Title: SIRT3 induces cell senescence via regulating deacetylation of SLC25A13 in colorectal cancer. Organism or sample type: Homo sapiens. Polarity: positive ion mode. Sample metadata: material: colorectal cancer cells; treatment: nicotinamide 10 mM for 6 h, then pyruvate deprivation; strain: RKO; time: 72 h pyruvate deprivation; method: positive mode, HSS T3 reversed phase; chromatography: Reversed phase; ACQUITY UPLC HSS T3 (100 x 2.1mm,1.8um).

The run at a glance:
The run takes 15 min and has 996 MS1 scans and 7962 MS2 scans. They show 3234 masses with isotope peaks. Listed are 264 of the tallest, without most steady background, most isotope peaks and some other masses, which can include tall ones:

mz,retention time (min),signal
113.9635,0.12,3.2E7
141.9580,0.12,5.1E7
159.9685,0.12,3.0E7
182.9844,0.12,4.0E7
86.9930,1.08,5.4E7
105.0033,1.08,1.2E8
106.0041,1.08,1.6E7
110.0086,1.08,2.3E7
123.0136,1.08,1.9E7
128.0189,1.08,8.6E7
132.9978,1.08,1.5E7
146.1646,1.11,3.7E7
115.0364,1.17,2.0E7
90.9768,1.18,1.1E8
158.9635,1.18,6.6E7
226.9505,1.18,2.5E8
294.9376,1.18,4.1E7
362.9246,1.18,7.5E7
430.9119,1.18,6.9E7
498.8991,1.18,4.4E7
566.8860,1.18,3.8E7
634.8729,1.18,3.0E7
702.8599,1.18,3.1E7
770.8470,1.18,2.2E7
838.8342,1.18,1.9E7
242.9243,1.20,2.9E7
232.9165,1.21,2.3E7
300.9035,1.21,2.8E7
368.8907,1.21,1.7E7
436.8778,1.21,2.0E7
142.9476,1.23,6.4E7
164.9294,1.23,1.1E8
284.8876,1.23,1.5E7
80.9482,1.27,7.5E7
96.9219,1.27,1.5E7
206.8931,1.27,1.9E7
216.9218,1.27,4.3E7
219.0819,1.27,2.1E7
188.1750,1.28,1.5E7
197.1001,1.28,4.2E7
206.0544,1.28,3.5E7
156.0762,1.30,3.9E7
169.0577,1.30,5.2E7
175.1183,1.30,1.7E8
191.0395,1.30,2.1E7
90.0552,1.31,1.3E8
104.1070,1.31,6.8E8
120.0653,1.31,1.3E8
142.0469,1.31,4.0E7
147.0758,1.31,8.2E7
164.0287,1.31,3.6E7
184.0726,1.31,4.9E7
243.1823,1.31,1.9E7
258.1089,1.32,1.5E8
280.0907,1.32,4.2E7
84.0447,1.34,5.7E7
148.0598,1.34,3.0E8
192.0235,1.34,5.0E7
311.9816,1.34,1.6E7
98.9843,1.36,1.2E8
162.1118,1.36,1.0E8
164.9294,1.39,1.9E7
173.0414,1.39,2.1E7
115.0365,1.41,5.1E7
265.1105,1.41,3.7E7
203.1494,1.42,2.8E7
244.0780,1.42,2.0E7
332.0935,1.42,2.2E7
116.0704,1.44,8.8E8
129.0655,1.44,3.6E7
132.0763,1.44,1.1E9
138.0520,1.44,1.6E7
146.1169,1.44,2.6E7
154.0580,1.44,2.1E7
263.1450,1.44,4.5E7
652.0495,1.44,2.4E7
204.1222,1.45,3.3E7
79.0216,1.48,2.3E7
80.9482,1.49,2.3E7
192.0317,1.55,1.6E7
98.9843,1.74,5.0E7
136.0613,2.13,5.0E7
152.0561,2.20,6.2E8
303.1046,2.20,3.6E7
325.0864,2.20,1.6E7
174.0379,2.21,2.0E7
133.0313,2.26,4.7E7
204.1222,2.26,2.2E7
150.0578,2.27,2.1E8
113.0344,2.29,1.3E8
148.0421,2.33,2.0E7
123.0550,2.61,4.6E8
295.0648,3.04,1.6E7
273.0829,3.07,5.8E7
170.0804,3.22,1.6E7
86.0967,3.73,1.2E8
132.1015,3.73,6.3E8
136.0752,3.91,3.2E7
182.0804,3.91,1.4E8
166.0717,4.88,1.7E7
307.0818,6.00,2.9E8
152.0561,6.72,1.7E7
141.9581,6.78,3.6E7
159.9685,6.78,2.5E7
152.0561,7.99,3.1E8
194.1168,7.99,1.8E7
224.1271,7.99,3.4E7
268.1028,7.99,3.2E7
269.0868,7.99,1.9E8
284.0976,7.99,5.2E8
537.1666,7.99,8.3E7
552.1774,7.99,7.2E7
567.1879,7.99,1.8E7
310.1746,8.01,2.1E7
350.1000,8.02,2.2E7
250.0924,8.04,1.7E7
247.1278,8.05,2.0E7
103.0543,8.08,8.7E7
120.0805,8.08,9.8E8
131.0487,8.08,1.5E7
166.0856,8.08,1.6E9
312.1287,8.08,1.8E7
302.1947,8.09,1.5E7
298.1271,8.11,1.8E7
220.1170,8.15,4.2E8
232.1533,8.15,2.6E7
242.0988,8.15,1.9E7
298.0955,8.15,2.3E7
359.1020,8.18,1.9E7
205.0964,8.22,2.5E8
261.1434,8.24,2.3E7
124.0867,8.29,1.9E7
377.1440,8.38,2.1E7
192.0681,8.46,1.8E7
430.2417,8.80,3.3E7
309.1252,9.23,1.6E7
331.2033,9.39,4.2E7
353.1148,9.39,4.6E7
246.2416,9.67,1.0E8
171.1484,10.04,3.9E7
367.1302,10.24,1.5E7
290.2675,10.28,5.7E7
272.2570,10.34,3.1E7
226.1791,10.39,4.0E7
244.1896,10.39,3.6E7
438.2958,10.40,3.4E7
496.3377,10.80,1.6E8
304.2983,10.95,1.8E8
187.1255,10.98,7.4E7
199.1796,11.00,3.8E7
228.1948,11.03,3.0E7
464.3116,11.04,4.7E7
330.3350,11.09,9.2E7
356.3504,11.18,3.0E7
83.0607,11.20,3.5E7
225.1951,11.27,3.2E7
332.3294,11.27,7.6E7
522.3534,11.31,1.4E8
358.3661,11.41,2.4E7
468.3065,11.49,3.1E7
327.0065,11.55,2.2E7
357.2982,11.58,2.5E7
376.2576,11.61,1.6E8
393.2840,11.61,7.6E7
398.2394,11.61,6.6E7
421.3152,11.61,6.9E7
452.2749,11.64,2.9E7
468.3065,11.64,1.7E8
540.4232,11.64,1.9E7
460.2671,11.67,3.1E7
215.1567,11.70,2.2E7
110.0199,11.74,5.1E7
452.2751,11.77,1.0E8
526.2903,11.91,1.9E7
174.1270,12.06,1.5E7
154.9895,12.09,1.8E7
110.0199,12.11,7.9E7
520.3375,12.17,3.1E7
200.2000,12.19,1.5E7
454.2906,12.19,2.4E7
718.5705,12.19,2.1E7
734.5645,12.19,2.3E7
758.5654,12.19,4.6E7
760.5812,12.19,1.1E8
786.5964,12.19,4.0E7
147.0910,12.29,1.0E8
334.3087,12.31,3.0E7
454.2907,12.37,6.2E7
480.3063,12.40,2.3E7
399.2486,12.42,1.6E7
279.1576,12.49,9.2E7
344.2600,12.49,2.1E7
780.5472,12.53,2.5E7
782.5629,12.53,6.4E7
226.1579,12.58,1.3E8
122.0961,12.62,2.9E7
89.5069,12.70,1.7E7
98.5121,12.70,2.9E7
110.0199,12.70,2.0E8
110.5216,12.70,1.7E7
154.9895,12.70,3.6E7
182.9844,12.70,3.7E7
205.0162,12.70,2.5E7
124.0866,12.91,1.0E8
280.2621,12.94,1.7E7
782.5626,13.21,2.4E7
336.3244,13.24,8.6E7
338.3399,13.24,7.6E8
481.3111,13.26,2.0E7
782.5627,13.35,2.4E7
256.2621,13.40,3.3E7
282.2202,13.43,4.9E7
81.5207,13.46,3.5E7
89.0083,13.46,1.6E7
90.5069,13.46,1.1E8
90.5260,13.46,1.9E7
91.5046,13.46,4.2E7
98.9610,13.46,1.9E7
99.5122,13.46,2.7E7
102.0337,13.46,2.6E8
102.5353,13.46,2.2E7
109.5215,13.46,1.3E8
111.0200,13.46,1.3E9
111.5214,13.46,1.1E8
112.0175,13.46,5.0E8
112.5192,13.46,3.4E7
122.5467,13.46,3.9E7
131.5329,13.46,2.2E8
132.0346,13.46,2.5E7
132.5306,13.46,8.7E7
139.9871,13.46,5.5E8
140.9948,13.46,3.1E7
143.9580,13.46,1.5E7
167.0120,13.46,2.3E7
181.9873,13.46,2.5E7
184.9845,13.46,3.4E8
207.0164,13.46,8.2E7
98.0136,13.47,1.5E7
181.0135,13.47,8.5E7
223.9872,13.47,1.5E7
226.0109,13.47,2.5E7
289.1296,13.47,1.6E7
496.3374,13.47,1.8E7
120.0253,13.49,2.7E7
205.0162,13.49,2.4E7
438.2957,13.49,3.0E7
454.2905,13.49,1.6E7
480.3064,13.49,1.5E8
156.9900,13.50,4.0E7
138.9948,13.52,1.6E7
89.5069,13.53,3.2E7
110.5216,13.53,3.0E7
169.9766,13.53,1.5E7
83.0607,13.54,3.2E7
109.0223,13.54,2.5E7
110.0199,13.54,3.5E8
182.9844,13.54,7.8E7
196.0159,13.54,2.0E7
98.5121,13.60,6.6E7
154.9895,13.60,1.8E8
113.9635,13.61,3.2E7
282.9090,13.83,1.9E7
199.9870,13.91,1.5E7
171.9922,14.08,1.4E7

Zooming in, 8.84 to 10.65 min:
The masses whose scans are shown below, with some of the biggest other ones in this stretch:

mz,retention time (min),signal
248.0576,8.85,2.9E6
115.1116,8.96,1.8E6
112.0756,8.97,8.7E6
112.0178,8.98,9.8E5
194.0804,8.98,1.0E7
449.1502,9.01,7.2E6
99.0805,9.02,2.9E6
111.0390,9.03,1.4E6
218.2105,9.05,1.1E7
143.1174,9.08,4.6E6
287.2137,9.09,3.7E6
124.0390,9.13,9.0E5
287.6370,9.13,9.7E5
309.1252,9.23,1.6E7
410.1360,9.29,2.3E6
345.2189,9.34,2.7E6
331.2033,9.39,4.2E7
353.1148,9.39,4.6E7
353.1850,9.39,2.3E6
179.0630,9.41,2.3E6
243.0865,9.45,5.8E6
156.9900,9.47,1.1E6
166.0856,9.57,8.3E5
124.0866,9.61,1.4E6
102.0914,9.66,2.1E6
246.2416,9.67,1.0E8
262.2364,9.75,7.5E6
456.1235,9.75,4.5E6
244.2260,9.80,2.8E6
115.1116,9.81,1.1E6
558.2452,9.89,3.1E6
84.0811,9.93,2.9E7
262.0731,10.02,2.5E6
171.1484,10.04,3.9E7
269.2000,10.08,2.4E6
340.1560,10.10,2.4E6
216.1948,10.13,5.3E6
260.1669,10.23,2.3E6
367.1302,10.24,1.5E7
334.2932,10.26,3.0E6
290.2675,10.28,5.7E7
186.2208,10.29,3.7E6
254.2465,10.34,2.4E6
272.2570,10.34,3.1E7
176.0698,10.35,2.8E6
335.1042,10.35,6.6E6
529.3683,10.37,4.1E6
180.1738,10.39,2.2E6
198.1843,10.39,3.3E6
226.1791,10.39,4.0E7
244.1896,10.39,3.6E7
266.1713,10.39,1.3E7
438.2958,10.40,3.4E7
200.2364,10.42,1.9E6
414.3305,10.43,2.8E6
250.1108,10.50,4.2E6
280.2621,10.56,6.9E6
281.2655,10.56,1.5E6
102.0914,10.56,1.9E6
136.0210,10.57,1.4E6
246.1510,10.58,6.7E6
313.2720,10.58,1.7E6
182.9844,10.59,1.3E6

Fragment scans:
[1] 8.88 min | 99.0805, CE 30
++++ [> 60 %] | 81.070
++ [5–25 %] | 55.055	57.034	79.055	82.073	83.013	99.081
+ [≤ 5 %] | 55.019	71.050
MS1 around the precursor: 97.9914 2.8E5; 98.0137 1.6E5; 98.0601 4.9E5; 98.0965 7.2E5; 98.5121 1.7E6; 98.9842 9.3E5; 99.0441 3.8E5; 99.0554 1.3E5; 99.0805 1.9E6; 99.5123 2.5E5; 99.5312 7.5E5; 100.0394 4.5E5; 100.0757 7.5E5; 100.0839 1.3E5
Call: Likely formula C6H10O ([M+H]+, ion C6H11O+). The spectrum may be mixed.
Annotated peaks: 55.019: C3H3O+ (loss of C3H8); 55.055: C4H7+ (loss of C2H4O); 57.034: C3H5O+ (loss of C3H6); 71.050: C4H7O+ (loss of C2H4); 81.070: C6H9+ (loss of H2O); 99.081: C6H11O+ (precursor)
Structure candidates for C6H10O [M+H]+, most likely first: Cyclohexanone, O=C1CCCCC1 (25%); 3-methylcyclopentanone, CC1CCC(=O)C1 (8%); 4-hexen-3-one, CC=CC(=O)CC (7%); other (60%)

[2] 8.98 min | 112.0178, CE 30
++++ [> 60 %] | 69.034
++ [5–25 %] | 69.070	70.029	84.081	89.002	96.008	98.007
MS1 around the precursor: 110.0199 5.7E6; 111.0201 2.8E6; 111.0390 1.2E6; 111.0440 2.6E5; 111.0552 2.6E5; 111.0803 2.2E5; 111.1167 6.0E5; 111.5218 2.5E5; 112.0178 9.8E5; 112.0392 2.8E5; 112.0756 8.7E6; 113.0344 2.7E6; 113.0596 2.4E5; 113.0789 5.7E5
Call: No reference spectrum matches. No formula scored well. The spectrum may be mixed.

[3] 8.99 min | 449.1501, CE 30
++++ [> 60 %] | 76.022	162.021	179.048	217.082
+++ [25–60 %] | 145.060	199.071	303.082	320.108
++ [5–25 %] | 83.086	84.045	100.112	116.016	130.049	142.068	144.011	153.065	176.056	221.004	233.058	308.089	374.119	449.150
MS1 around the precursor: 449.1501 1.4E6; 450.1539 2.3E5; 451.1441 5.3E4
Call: Probably not a sample metabolite as such: iron adduct ion, FeC18H35NO6S+.

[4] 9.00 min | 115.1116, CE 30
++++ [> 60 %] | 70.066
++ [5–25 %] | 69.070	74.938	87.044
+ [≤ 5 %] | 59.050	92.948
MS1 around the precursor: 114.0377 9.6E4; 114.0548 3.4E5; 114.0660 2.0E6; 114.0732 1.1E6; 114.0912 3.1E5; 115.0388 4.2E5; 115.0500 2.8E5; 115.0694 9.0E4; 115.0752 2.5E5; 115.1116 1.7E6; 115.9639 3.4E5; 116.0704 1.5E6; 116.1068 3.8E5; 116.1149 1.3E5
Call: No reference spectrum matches. No formula scored well. By mass alone: 70.066 C4H8N+, 69.070 C5H9+.

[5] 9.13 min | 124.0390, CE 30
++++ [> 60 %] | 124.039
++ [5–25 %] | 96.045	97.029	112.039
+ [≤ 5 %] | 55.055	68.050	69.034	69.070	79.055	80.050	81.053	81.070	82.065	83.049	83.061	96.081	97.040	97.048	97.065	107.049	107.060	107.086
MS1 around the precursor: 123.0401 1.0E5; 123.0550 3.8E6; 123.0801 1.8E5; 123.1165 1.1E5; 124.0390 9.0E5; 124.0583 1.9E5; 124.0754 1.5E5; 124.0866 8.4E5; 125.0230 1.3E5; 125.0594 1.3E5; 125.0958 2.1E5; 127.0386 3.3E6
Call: Tentative composition C6H6NO2+. The spectrum may be mixed.
Annotated peaks: 68.050: C4H6N+ (loss of C2O2); 69.034: C4H5O+ (loss of C2HNO); 80.050: C5H6N+ (loss of CO2); 96.045: C5H6NO+ (loss of CO); 97.029: C5H5O2+ (loss of HCN); 124.039: C6H6NO2+ (precursor)

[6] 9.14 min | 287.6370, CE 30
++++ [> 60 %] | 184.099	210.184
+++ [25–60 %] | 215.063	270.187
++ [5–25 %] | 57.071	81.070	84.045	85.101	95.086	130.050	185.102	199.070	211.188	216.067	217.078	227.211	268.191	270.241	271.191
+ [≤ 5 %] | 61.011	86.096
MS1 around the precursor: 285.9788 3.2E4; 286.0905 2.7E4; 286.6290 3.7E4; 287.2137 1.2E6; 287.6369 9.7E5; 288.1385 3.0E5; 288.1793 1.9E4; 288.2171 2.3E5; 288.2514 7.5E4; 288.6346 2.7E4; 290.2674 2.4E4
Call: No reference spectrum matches. No formula scored well. By mass alone: 85.101 C6H13+, 84.045 C4H6NO+. The spectrum may be mixed.

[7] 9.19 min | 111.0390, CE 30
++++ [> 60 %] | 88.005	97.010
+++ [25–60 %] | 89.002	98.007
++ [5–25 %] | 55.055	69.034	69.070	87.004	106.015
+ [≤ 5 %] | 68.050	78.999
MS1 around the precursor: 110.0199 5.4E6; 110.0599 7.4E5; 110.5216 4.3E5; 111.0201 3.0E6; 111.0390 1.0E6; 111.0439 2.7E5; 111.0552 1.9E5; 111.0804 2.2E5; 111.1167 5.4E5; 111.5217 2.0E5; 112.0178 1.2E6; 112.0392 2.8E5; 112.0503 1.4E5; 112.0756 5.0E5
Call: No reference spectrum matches. No formula scored well. The spectrum may be mixed.

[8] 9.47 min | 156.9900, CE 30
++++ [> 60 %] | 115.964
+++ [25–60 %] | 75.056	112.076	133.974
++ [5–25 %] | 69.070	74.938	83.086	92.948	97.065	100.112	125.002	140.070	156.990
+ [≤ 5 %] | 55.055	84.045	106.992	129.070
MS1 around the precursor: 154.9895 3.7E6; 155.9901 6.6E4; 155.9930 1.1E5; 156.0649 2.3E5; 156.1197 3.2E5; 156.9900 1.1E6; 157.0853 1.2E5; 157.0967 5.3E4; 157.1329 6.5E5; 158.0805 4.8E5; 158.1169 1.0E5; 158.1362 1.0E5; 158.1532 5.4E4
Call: Likely inorganic or metal-containing ion. A better scan would help confirm this.

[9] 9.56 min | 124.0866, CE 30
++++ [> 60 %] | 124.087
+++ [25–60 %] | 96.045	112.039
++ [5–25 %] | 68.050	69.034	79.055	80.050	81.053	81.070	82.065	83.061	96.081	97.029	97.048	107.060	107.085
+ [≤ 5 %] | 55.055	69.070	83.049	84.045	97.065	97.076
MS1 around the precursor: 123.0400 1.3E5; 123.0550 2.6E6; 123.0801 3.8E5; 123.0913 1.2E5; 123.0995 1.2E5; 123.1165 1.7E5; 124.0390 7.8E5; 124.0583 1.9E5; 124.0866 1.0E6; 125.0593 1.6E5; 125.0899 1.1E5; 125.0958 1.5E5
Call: Tentative composition C6H10N3+. The spectrum may be mixed.

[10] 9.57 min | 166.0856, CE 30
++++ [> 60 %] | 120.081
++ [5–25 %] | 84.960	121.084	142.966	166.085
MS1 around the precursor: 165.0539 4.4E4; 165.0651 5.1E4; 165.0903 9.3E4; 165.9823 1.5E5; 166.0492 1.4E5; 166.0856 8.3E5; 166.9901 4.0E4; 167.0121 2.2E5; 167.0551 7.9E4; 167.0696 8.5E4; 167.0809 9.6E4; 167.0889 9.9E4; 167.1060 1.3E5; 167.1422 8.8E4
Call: [M+H]+ of C9H11NO2, probably Phenylalanine, NC(Cc1ccccc1)C(=O)O. Likely class: Carboxylic acids and derivatives.
Annotated peaks: 120.081: C8H10N+ phenylalanine immonium; 166.085: C9H12NO2+ (precursor)
Structure candidates for C9H11NO2 [M+H]+, most likely first: Phenylalanine, NC(Cc1ccccc1)C(=O)O (89%); other (11%)

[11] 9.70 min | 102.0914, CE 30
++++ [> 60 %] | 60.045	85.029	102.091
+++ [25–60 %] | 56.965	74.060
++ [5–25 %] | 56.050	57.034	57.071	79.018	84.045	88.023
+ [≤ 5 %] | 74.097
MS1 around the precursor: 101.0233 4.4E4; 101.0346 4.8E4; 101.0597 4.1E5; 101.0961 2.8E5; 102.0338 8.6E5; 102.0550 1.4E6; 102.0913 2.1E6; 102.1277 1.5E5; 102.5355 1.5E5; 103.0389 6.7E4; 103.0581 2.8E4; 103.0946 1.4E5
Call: The ion is C5H12NO+. The spectrum may be mixed.

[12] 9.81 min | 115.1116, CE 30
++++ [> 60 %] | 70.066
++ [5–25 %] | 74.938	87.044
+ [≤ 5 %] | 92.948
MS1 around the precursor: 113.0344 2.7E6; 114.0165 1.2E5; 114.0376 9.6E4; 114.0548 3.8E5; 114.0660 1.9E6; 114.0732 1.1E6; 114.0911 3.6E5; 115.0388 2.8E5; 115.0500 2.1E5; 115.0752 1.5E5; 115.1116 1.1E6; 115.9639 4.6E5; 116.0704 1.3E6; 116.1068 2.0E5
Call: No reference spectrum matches. No formula scored well. By mass alone: 70.066 C4H8N+.

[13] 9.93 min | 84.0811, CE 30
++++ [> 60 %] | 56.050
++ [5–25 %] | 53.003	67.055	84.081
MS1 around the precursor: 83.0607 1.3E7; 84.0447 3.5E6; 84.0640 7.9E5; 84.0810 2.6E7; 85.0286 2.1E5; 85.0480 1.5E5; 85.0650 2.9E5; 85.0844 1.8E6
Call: Likely formula C5H9N ([M+H]+, ion C5H10N+).
Annotated peaks: 56.050: C3H6N+ (loss of C2H4); 67.055: C5H7+ (loss of NH3); 84.081: C5H10N+ (precursor)
Structure candidates for C5H9N [M+H]+, most likely first: Pentanenitrile, CCCCC#N (31%); 2-methyl-3-methylideneazetidine, C=C1CNC1C (4%); other (65%)

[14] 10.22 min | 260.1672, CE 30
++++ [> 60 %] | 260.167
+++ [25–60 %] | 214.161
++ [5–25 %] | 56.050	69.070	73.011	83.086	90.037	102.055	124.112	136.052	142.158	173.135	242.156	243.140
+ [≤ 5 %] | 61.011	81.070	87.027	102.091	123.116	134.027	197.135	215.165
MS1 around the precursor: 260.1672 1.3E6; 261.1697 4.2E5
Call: Likely formula C13H25NO2S ([M+H]+, ion C13H26NO2S+). Likely class: Carboxylic acids and derivatives.
Annotated peaks: 56.050: C3H6N+; 61.011: C2H5S+; 69.070: C5H9+; 73.011: C3H5S+; 81.070: C6H9+; 83.086: C6H11+; 87.027: C4H7S+; 90.037: C3H8NS+; 102.055: C4H8NO2+; 102.091: C5H12NO+; 123.116: C9H15+; 124.112: C8H14N+; 134.027: C4H8NO2S+; 142.158: C9H20N+; 173.135: C10H21S+ (loss of C3H5NO2); 197.135: C12H21S+ (loss of CH5NO2); 214.161: C12H24NS+ (loss of CH2O2); 260.167: C13H26NO2S+ (precursor)
Structure candidates for C13H25NO2S [M+H]+, most likely first: CCCCCCCCC1NC(C(=O)O)CCS1 (in silico) (8%); CCCCCCC=CCNC(CCS)C(=O)O (in silico) (7%); other (85%)

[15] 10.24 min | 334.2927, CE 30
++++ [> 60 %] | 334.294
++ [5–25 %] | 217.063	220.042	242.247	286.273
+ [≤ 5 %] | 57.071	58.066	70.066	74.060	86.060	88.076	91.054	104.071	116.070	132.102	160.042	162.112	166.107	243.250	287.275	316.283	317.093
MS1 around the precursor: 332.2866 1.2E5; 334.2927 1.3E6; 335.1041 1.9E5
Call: Likely formula C18H39NO4 ([M+H]+, ion C18H40NO4+).

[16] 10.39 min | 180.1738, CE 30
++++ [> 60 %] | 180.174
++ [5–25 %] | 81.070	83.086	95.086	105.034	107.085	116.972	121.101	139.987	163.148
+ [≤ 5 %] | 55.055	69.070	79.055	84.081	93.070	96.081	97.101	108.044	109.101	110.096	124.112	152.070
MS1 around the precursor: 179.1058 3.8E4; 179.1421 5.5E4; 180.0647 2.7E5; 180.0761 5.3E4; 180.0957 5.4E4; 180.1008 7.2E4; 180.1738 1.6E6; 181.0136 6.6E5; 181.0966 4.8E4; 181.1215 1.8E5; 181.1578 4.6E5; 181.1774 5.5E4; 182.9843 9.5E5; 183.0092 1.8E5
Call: The ion is C12H22N+. Possibly formed in the source.
Annotated peaks: 55.055: C4H7+; 69.070: C5H9+; 79.055: C6H7+; 81.070: C6H9+ (loss of C6H13N); 83.086: C6H11+ (loss of C6H11N); 84.081: C5H10N+ (loss of C7H12); 93.070: C7H9+ (loss of C5H13N); 95.086: C7H11+ (loss of C5H11N); 96.081: C6H10N+ (loss of C6H12); 97.101: C7H13+ (loss of C5H9N); 107.085: C8H11+ (loss of C4H11N); 109.101: C8H13+ (loss of C4H9N); 110.096: C7H12N+ (loss of C5H10); 121.101: C9H13+ (loss of C3H9N); 124.112: C8H14N+ (loss of C4H8); 163.148: C12H19+ (loss of NH3); 180.174: C12H22N+ (precursor)

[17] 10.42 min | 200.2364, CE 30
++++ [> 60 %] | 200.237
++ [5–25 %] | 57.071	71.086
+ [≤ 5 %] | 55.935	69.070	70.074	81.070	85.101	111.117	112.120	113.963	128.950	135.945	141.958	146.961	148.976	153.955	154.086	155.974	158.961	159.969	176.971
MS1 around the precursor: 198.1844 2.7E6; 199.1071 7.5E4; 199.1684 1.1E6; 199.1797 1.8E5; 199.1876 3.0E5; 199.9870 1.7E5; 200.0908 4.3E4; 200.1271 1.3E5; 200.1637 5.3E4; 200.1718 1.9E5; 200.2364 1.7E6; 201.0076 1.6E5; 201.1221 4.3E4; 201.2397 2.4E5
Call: The ion is C13H30N+. Likely class: Organonitrogen compounds.
Annotated peaks: 57.071: C4H9+; 69.070: C5H9+; 71.086: C5H11+; 85.101: C6H13+; 200.237: C13H30N+ (precursor)

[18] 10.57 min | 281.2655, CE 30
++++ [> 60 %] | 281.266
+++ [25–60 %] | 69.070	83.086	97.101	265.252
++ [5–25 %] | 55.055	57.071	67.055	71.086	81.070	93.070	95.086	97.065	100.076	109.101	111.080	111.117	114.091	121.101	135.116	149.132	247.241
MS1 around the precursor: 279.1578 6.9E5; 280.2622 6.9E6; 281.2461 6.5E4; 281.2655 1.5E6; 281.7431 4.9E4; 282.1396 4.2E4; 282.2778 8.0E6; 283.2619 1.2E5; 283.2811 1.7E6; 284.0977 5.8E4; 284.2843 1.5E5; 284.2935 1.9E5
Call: Tentatively the lipid SPB 18:2;O2 (C18H35NO2, [M+H-H2O]+). The selected precursor is its M+1 isotope peak.

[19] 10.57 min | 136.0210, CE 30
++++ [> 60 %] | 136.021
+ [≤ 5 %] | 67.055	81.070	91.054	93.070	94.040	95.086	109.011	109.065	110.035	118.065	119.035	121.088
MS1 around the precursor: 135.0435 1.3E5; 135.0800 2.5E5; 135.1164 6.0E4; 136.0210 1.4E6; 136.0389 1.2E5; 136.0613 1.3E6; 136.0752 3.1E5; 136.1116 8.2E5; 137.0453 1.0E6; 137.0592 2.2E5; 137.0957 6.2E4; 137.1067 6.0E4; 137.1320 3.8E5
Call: The ion is C7H6NS+. The spectrum may be mixed.

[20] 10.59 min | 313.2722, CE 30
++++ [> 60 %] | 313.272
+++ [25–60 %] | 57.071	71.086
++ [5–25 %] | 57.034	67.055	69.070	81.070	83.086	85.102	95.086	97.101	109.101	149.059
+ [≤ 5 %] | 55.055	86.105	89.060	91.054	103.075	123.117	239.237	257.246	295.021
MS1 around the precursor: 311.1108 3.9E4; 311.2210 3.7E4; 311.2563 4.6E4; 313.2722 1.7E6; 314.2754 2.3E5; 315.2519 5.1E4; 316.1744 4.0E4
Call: Likely the lipid MG 16:0 (C19H38O4, [M+H-H2O]+).
Annotated peaks: 55.055: C4H7+; 57.034: C3H5O+; 57.071: C4H9+; 67.055: C5H7+; 69.070: C5H9+; 71.086: C5H11+; 81.070: C6H9+; 83.086: C6H11+; 85.102: C6H13+; 91.054: C7H7+; 95.086: C7H11+; 97.101: C7H13+; 103.075: C5H11O2+; 109.101: C8H13+; 123.117: C9H15+; 239.237: C16H31O+ (loss of C3H6O2); 313.272: C19H37O3+ (precursor)

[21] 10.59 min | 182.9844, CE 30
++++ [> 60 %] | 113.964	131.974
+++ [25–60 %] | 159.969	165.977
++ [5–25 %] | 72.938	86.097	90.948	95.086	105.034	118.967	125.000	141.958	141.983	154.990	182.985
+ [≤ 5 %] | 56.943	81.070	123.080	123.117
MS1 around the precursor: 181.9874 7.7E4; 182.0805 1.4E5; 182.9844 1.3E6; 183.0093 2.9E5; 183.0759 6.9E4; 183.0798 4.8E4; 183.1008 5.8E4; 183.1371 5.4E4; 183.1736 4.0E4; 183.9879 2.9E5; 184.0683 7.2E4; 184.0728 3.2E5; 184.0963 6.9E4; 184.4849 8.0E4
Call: Likely inorganic or metal-containing ion.

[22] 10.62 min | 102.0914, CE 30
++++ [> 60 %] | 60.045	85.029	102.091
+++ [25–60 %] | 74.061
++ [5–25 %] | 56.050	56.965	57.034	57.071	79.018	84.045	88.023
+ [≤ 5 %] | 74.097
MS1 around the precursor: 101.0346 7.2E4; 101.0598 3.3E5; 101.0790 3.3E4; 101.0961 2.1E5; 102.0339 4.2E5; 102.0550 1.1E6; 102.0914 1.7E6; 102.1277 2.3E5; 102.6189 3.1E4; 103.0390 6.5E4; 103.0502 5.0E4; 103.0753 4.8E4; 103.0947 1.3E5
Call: Tentative composition C5H12NO+. The spectrum may be mixed.

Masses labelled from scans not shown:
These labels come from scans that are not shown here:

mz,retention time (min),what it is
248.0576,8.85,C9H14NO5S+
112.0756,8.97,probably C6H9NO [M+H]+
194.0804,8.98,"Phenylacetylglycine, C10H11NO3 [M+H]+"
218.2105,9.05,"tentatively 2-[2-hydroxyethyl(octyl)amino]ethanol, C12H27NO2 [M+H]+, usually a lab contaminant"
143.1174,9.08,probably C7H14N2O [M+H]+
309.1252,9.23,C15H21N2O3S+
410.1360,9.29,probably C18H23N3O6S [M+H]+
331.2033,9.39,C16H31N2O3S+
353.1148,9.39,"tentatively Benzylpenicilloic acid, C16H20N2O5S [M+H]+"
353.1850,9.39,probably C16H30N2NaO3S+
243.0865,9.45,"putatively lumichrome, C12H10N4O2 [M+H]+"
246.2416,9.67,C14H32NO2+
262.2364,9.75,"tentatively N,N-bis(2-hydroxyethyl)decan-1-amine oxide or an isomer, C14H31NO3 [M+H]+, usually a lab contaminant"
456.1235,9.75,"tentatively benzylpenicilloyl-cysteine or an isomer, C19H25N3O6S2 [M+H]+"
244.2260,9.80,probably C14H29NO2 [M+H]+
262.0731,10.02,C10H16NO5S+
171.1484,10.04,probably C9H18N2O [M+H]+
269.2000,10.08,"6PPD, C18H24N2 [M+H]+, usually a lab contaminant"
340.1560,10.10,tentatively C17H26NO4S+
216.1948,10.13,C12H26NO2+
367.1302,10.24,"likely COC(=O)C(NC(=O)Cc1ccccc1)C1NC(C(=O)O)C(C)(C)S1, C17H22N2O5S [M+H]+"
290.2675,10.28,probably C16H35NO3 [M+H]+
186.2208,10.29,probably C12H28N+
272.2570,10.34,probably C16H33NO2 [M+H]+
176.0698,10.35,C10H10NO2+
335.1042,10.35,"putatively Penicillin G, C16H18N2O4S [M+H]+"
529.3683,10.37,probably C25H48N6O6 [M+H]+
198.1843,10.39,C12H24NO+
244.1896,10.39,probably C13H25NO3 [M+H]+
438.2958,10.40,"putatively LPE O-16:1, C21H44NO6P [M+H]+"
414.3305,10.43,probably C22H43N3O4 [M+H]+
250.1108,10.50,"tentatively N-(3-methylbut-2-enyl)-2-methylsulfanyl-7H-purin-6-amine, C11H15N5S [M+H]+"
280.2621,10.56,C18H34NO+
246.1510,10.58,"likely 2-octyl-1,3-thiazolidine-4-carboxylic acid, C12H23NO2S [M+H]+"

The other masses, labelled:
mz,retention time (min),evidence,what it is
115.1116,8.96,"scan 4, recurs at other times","unknown (perhaps background, or a peak's tail)"
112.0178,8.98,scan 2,unknown
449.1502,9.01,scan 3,probably an iron adduct ion
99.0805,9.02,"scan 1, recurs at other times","probably C6H10O [M+H]+ (the spectrum may be mixed) (perhaps background, or a peak's tail)"
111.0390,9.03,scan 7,unknown
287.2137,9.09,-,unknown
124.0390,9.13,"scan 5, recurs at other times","tentatively C6H6NO2+ (the spectrum may be mixed) (perhaps background, or a peak's tail)"
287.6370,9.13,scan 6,unknown
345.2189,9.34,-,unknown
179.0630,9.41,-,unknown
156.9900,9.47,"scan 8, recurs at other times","probably an inorganic or metal-containing ion (perhaps background, or a peak's tail)"
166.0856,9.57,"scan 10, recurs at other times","likely Phenylalanine, C9H11NO2 [M+H]+ (perhaps background, or a peak's tail)"
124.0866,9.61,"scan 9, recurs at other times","tentatively C6H10N3+ (the spectrum may be mixed) (perhaps background, or a peak's tail)"
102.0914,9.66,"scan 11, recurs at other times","probably C5H12NO+ (the spectrum may be mixed) (perhaps background, or a peak's tail)"
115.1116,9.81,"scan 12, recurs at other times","unknown (perhaps background, or a peak's tail)"
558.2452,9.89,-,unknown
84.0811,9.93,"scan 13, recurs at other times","probably C5H9N [M+H]+ (perhaps background, or a peak's tail)"
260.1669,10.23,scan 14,probably C13H25NO2S [M+H]+
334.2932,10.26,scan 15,probably C18H39NO4 [M+H]+
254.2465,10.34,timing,probably [M+H-H2O]+ of the molecule that gives 272.2570 (C16H33NO2)
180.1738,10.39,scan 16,C12H22N+
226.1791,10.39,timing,probably [M+H-H2O]+ of the molecule that gives 244.1896 (C13H25NO3)
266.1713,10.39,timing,probably [M+Na]+ of the molecule that gives 244.1896 (C13H25NO3)
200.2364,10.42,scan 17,C13H30N+
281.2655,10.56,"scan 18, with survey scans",probably an isotope peak of 280.2621
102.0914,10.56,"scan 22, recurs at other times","tentatively C5H12NO+ (the spectrum may be mixed) (perhaps background, or a peak's tail)"
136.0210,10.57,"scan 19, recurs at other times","probably C7H6NS+ (the spectrum may be mixed) (perhaps background, or a peak's tail)"
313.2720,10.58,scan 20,"likely MG 16:0, C19H38O4 [M+H-H2O]+"
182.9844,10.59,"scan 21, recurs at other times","probably an inorganic or metal-containing ion (perhaps background, or a peak's tail)"

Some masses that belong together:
- At 10.34 min, 2 masses probably come from one molecule, C16H33NO2: 272.2570 [M+H]+ and 254.2465 [M+H-H2O]+.
- At 10.39 min, 3 masses probably come from one molecule, C13H25NO3: 244.1896 [M+H]+, 266.1713 [M+Na]+ and 226.1791 [M+H-H2O]+.